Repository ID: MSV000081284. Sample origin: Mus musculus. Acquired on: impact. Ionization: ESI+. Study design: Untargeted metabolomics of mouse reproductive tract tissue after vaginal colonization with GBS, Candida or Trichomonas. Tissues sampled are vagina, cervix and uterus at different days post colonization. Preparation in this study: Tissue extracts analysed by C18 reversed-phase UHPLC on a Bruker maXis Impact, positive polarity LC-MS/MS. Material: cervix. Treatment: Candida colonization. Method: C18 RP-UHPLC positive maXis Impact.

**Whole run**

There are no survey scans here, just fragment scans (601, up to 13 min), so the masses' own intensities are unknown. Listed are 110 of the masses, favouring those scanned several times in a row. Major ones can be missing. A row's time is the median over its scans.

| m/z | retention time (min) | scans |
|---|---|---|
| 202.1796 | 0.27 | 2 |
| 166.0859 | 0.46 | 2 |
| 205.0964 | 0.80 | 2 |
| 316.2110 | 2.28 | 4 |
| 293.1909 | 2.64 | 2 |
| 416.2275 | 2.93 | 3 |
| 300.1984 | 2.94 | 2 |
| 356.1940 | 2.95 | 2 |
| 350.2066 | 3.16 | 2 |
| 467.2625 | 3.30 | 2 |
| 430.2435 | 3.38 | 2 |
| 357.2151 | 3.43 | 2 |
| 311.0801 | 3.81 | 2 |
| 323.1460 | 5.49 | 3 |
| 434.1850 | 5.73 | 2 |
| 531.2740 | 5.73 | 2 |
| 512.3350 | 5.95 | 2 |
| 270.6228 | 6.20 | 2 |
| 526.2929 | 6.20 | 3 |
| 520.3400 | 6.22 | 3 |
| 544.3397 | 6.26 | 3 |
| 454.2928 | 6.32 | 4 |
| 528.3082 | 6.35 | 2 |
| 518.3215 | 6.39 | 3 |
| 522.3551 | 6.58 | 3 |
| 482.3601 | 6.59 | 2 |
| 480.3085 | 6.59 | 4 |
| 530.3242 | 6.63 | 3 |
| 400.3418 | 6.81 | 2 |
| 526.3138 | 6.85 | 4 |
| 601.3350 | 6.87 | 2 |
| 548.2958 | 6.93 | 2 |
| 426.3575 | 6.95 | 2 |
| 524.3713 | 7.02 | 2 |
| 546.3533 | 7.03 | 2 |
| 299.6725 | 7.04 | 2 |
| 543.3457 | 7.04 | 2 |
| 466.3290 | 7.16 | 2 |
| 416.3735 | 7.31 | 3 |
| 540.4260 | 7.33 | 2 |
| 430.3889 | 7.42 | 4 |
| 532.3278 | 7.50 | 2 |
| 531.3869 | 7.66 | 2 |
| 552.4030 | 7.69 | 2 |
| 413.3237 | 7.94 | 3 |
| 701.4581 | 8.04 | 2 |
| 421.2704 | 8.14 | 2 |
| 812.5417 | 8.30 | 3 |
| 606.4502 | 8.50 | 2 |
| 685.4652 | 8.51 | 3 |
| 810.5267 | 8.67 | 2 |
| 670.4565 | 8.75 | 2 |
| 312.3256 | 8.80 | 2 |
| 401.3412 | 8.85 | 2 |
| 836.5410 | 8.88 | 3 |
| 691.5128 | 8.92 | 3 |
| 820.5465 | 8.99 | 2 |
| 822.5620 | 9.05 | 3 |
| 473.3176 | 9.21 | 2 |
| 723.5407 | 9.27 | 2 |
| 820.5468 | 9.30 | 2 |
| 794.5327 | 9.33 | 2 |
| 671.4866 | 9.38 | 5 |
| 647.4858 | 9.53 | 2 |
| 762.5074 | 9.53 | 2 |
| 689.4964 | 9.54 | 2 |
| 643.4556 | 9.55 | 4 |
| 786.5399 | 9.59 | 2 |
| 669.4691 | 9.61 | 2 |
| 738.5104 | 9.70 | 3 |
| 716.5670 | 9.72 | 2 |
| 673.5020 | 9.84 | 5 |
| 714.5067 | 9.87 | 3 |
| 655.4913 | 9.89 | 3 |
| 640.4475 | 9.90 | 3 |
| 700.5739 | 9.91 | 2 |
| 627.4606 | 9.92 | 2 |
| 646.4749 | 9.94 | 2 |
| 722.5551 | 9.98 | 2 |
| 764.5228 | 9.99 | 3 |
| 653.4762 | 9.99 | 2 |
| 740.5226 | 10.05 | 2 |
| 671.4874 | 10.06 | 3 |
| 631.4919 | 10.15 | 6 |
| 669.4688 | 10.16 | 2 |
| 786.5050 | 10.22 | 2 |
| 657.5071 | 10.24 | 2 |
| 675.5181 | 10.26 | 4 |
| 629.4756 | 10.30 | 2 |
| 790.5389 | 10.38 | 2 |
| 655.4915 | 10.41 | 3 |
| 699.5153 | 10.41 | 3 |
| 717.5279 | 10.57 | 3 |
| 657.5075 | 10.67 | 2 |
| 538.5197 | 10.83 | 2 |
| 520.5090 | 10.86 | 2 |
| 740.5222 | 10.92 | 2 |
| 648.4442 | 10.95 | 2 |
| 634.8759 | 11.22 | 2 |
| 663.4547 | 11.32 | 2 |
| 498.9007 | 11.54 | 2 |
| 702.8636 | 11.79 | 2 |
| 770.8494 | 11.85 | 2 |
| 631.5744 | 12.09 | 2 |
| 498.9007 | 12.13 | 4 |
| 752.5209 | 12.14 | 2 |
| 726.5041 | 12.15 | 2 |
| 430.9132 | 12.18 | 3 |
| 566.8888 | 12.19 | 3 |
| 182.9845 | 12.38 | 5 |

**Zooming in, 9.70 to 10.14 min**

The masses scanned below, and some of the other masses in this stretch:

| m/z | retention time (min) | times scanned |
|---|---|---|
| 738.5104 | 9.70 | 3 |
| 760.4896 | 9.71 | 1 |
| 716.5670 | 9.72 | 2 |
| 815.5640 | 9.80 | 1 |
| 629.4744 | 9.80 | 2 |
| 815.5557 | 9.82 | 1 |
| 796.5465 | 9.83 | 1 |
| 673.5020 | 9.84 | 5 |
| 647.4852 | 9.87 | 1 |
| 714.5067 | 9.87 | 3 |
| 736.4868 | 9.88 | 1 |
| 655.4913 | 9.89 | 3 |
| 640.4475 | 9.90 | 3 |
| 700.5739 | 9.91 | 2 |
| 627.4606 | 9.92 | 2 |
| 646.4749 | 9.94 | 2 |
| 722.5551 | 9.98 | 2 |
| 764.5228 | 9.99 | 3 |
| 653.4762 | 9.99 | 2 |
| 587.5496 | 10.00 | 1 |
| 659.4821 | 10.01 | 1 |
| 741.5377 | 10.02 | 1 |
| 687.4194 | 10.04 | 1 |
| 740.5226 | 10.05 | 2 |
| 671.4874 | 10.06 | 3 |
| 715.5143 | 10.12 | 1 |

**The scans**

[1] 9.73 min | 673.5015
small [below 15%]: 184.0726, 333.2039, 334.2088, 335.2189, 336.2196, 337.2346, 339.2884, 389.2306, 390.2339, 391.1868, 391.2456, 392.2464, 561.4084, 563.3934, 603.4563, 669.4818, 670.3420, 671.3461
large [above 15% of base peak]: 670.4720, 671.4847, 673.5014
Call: Tentative composition C39H70NaO7+. This scan alone may not settle the call.

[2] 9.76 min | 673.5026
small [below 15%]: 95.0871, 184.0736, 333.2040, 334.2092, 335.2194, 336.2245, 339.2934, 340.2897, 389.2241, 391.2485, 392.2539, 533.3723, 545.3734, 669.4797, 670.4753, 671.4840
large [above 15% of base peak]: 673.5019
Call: Tentative composition C39H70NaO7+. This scan alone may not settle the call.

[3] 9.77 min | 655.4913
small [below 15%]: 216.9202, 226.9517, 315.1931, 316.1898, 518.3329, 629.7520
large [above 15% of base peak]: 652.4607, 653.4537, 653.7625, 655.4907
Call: Tentative composition C39H68NaO6+. This scan alone may not settle the call. Much of the strong signal is not assigned to this ion.

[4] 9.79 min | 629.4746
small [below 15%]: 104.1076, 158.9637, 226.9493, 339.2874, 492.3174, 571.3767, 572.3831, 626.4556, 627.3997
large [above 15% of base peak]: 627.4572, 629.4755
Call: Tentative composition C37H66NaO6+. Another ion of the same compound would help confirm this.

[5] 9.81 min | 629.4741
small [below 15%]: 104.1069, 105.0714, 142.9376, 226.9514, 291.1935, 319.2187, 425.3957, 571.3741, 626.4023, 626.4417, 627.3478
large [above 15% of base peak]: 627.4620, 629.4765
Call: Tentative composition C37H66NaO6+. Another ion of the same compound would help confirm this.

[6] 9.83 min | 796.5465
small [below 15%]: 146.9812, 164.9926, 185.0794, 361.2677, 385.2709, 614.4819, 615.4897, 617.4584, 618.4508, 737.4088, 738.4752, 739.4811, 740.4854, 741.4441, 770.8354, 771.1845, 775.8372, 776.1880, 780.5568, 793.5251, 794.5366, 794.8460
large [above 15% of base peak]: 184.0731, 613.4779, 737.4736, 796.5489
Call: Tentative composition C42H80NNaO9P+.
Peak assignments:
- 796.5489 precursor
- 737.4736 C39H71NaO9P+ loss of C3H9N
- 146.9812 C2H5NaO4P+

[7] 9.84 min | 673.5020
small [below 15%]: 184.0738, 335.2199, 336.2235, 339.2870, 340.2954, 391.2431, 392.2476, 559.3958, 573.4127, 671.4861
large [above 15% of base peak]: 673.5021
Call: Tentative composition C39H70NaO7+.

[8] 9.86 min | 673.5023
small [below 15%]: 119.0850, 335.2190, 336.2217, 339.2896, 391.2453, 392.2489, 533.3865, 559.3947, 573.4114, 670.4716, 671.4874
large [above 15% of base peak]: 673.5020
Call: Tentative composition C39H70NaO7+.
Peak assignments:
- 673.5020 precursor
- 573.4114 C33H58NaO6+ loss of C6H12O
- 559.3947 C32H56NaO6+ loss of C7H14O
- 533.3865 C32H53O6+
- 391.2453 C21H36NaO5+
- 339.2896 C21H39O3+
- 335.2190 C18H32NaO4+
- 119.0850 C9H11+

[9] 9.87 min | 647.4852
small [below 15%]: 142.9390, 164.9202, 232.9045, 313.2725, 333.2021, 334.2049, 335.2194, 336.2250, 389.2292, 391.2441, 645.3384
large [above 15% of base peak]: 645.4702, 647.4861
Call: Tentative composition C37H68NaO7+.

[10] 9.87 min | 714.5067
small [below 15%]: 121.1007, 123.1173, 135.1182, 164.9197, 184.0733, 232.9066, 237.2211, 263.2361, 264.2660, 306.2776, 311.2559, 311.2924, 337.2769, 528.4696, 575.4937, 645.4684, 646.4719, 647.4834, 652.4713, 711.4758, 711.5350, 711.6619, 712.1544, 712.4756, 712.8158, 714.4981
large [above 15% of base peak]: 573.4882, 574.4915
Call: phosphatidylethanolamine; PE 34:3; C39H72NO8P; [M+H]+.
Peak assignments:
- 652.4713 C37H67NO6P+ loss of C2H6O2
- 573.4882 C37H65O4+ loss of C2H8NO4P
- 306.2776 C20H36NO+
- 263.2361 C18H31O+
- 237.2211 C16H29O+

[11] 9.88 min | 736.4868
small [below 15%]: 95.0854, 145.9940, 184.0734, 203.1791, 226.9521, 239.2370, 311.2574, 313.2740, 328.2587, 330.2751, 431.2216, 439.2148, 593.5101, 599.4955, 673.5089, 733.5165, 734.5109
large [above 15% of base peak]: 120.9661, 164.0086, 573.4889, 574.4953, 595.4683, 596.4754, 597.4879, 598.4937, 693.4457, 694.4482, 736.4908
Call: Elutes with scan 10, and together they fit one molecule, C39H72NO8P, as [M+H]+ there and [M+Na]+ here. That would make the ion C39H72NNaO8P+.
Peak assignments:
- 736.4908 precursor
- 693.4457 C37H67NaO8P+ loss of C2H5N
- 596.4754 C33H68NNaO4P+ loss of C6H4O4
- 595.4683 C37H64NaO4+ loss of C2H8NO4P
- 593.5101 C35H70NaO5+ loss of C4H2NO3P
- 573.4889 C37H65O4+ loss of C2H7NNaO4P
- 431.2216 C21H36O7P+
- 330.2751 C20H37NNaO+
- 313.2740 C19H37O3+
- 239.2370 C16H31O+
- 203.1791 C15H23+
- 164.0086 C2H8NNaO4P+
- 95.0854 C7H11+

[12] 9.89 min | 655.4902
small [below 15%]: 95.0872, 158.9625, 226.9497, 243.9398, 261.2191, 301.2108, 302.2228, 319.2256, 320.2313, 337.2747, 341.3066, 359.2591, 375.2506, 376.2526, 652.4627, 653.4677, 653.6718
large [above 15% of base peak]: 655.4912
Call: Ion C39H68NaO6+, likely [M+Na]+ of C39H68O6; structure open.
Peak assignments:
- 655.4912 precursor
- 375.2506 C21H36NaO4+
- 359.2591 C23H35O3+
- 341.3066 C21H41O3+
- 337.2747 C21H37O3+
- 261.2191 C16H30NaO+

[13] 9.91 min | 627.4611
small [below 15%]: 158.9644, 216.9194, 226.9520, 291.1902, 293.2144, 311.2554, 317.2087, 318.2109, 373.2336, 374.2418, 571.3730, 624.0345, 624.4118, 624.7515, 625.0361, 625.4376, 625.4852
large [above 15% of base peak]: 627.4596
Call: Composition C37H64NaO6+; not identified further.

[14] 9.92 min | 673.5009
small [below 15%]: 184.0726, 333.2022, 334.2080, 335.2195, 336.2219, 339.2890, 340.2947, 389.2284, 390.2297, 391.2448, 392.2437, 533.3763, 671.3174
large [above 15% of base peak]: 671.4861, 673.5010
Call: Tentative composition C39H70NaO7+. This scan alone may not settle the call.

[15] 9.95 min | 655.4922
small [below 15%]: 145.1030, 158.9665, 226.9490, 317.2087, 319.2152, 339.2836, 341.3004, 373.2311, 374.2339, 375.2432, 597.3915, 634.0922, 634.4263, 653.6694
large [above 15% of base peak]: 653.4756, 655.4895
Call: Tentative composition C39H68NaO6+. This scan alone may not settle the call.

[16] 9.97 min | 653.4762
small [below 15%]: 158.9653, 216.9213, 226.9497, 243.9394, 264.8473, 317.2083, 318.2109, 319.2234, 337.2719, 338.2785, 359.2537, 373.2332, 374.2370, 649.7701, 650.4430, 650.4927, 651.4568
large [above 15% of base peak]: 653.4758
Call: Tentative composition C39H66NaO6+. Another ion of the same compound would help confirm this.
Peak assignments:
- 653.4758 precursor
- 373.2332 C21H34NaO4+
- 359.2537 C21H36NaO3+
- 319.2234 C18H32NaO3+
- 317.2083 C18H30NaO3+

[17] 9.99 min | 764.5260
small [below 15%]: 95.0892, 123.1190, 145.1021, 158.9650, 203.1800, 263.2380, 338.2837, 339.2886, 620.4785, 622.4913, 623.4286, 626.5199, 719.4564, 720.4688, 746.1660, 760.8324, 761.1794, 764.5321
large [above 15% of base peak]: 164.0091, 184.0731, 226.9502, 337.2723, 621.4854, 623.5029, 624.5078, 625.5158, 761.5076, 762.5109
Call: Tentative composition C43H75NO8P+.
Peak assignments:
- 625.5158 C41H69O4+ loss of C2H6NO4P
- 623.5029 C41H67O4+ loss of C2H8NO4P
- 620.4785 C37H67NO4P+ loss of C6H8O4
- 339.2886 C21H39O3+
- 337.2723 C21H37O3+
- 263.2380 C18H31O+
- 203.1800 C15H23+
- 145.1021 C11H13+

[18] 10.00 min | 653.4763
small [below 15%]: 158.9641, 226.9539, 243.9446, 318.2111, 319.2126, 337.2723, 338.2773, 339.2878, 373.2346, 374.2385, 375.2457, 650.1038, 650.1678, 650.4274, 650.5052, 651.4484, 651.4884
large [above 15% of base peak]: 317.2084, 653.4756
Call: Tentative composition C39H66NaO6+. Another ion of the same compound would help confirm this.
Peak assignments:
- 653.4756 precursor
- 373.2346 C21H34NaO4+
- 317.2084 C18H30NaO3+

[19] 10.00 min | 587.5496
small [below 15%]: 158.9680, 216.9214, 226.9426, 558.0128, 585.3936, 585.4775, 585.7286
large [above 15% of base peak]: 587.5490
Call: Tentative composition C36H72N2NaO2+. Another ion of the same compound would help confirm this.

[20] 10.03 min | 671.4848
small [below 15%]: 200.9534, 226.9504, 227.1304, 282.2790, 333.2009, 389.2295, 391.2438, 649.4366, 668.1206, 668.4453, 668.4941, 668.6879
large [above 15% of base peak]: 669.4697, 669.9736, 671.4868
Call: Ion C39H68NaO7+, likely [M+Na]+ of C39H68O7; structure open.

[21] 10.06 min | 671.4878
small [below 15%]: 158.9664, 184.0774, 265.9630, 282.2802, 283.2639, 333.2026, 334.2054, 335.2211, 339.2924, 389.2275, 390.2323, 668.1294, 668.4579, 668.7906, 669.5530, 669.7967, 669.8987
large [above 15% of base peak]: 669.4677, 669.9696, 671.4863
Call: Ion C39H68NaO7+, likely [M+Na]+ of C39H68O7; structure open.

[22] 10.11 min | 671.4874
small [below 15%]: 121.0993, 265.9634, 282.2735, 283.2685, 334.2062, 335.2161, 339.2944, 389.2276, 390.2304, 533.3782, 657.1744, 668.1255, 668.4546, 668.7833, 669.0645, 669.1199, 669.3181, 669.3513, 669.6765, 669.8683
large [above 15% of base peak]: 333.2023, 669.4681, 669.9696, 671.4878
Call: Ion C39H68NaO7+, likely [M+Na]+ of C39H68O7; structure open.

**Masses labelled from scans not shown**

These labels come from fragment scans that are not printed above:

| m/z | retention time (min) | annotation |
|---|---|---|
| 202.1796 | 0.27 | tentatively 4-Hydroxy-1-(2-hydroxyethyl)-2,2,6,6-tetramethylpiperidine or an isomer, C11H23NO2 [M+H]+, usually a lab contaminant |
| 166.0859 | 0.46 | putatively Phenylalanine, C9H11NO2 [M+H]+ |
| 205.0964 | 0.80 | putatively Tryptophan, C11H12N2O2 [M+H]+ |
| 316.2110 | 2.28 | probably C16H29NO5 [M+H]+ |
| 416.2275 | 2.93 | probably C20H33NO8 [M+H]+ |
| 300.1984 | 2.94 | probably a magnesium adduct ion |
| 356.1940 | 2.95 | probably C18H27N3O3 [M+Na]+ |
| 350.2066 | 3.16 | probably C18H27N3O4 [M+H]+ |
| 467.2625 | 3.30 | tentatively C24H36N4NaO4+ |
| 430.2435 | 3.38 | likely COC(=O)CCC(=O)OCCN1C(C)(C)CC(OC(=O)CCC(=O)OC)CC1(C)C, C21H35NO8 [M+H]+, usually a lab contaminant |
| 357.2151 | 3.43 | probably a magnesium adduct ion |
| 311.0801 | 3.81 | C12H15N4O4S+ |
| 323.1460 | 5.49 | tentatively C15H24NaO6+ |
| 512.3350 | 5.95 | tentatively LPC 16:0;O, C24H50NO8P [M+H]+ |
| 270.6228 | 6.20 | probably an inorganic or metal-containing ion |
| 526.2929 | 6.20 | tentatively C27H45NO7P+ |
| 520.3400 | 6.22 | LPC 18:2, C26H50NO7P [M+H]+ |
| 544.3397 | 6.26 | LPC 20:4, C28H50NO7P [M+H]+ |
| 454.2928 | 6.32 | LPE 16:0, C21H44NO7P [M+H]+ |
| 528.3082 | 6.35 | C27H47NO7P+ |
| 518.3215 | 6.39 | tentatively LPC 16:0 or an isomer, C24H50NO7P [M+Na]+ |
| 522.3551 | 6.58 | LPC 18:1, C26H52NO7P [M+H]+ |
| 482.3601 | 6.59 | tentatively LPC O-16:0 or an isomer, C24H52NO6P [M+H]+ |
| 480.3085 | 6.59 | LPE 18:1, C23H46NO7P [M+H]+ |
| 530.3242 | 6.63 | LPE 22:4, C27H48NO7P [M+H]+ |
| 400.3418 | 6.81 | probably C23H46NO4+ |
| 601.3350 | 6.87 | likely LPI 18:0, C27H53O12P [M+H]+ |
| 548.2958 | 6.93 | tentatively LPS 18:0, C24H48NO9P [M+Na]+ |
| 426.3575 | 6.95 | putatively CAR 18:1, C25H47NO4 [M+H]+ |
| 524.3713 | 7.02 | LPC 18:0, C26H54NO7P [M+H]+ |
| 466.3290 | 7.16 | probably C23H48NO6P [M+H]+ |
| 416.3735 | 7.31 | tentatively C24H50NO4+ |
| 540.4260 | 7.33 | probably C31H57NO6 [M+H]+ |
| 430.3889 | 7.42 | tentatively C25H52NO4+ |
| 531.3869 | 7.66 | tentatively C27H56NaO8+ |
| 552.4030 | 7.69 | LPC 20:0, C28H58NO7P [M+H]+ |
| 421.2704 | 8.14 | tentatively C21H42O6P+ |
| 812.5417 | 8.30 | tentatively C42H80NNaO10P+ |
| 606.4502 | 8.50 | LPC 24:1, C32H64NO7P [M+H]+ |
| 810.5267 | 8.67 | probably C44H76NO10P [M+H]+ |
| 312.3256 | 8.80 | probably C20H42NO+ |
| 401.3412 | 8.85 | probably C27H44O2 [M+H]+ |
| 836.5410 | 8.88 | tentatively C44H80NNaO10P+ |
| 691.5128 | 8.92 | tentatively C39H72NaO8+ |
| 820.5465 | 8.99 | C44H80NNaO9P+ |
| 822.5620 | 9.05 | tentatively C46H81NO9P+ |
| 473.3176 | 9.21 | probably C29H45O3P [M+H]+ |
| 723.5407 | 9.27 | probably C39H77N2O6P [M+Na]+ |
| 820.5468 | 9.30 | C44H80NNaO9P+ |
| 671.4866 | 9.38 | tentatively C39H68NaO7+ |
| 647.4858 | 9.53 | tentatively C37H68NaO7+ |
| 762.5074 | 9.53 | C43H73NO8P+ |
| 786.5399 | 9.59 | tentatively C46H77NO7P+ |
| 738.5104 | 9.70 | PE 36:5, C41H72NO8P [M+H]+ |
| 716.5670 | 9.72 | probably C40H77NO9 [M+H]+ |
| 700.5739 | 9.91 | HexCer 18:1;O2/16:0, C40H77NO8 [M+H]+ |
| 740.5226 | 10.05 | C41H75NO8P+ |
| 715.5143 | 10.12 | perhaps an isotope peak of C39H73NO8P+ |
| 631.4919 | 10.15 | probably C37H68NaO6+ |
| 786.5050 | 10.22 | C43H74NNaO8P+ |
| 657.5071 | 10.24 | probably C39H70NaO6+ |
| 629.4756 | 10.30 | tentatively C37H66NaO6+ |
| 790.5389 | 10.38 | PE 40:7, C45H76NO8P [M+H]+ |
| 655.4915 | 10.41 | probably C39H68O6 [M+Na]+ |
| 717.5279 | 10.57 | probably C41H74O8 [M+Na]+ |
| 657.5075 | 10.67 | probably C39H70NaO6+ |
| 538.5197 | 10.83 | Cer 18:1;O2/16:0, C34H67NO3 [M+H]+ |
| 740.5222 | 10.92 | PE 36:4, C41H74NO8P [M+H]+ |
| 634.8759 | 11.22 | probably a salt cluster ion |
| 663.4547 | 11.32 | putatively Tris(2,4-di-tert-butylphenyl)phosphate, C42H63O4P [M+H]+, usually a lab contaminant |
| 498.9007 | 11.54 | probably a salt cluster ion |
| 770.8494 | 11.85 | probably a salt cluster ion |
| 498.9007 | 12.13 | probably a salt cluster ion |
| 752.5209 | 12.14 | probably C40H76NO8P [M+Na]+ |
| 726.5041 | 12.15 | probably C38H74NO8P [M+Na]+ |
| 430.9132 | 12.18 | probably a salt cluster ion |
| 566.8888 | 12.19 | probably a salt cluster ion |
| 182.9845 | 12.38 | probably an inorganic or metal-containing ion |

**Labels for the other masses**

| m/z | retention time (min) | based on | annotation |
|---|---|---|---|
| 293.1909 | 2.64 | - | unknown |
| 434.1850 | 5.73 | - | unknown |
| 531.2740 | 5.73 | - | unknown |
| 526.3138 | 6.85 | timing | probably [M+H]+ of the molecule that gives 548.2958 (tentatively LPS 18:0) |
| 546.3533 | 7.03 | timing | probably [M+Na]+ of the molecule that gives 524.3713 (LPC 18:0) |
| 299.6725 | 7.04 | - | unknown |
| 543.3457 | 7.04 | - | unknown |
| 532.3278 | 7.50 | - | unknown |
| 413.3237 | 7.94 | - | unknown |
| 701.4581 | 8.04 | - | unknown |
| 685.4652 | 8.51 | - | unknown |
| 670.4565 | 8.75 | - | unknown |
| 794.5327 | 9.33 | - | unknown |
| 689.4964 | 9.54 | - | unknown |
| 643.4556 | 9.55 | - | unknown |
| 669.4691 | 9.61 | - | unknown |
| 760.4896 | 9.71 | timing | probably [M+Na]+ of the molecule that gives 738.5104 (PE 36:5) |
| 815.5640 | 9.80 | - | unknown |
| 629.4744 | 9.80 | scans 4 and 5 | tentatively C37H66NaO6+ |
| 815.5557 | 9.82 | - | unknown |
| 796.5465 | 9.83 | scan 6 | tentatively C42H80NNaO9P+ |
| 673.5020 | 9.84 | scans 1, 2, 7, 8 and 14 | tentatively C39H70NaO7+ |
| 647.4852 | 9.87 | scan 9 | tentatively C37H68NaO7+ |
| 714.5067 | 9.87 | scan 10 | PE 34:3, C39H72NO8P [M+H]+ |
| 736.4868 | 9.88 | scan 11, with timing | probably [M+Na]+ of the molecule that gives 714.5067 (PE 34:3) |
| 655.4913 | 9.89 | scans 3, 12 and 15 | probably C39H68O6 [M+Na]+ |
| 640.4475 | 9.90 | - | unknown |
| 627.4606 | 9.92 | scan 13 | probably C37H64NaO6+ |
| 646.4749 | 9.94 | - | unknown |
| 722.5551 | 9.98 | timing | probably [M+Na]+ of the molecule that gives 700.5739 (HexCer 18:1;O2/16:0) |
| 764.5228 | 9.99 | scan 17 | tentatively C43H75NO8P+ |
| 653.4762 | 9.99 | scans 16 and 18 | tentatively C39H66NaO6+ |
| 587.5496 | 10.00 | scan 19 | tentatively C36H72N2NaO2+ |
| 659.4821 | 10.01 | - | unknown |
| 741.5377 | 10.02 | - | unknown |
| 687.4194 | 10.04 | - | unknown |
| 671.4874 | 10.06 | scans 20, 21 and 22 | probably C39H68O7 [M+Na]+ |
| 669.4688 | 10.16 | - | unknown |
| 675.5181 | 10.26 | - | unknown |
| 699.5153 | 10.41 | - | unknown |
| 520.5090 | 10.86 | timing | probably [M+H-H2O]+ of the molecule that gives 538.5197 (Cer 18:1;O2/16:0) |
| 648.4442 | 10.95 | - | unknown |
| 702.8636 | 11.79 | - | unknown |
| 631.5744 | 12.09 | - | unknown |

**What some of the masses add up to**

- At 6.93 min, 2 masses probably come from one molecule, tentatively LPS 18:0 (C24H48NO9P): 548.2958 [M+Na]+ and 526.3138 [M+H]+.
- At 7.02 min, 2 masses probably come from one molecule, LPC 18:0 (C26H54NO7P): 524.3713 [M+H]+ and 546.3533 [M+Na]+.
- At 9.70 min, 2 masses probably come from one molecule, PE 36:5 (C41H72NO8P): 738.5104 [M+H]+ and 760.4896 [M+Na]+.
- At 9.87 min, 2 masses probably come from one molecule, PE 34:3 (C39H72NO8P): 714.5067 [M+H]+ and 736.4868 [M+Na]+.
- At 9.91 min, 2 masses probably come from one molecule, HexCer 18:1;O2/16:0 (C40H77NO8): 700.5739 [M+H]+ and 722.5551 [M+Na]+.
- At 10.83 min, 2 masses probably come from one molecule, Cer 18:1;O2/16:0 (C34H67NO3): 538.5197 [M+H]+ and 520.5090 [M+H-H2O]+.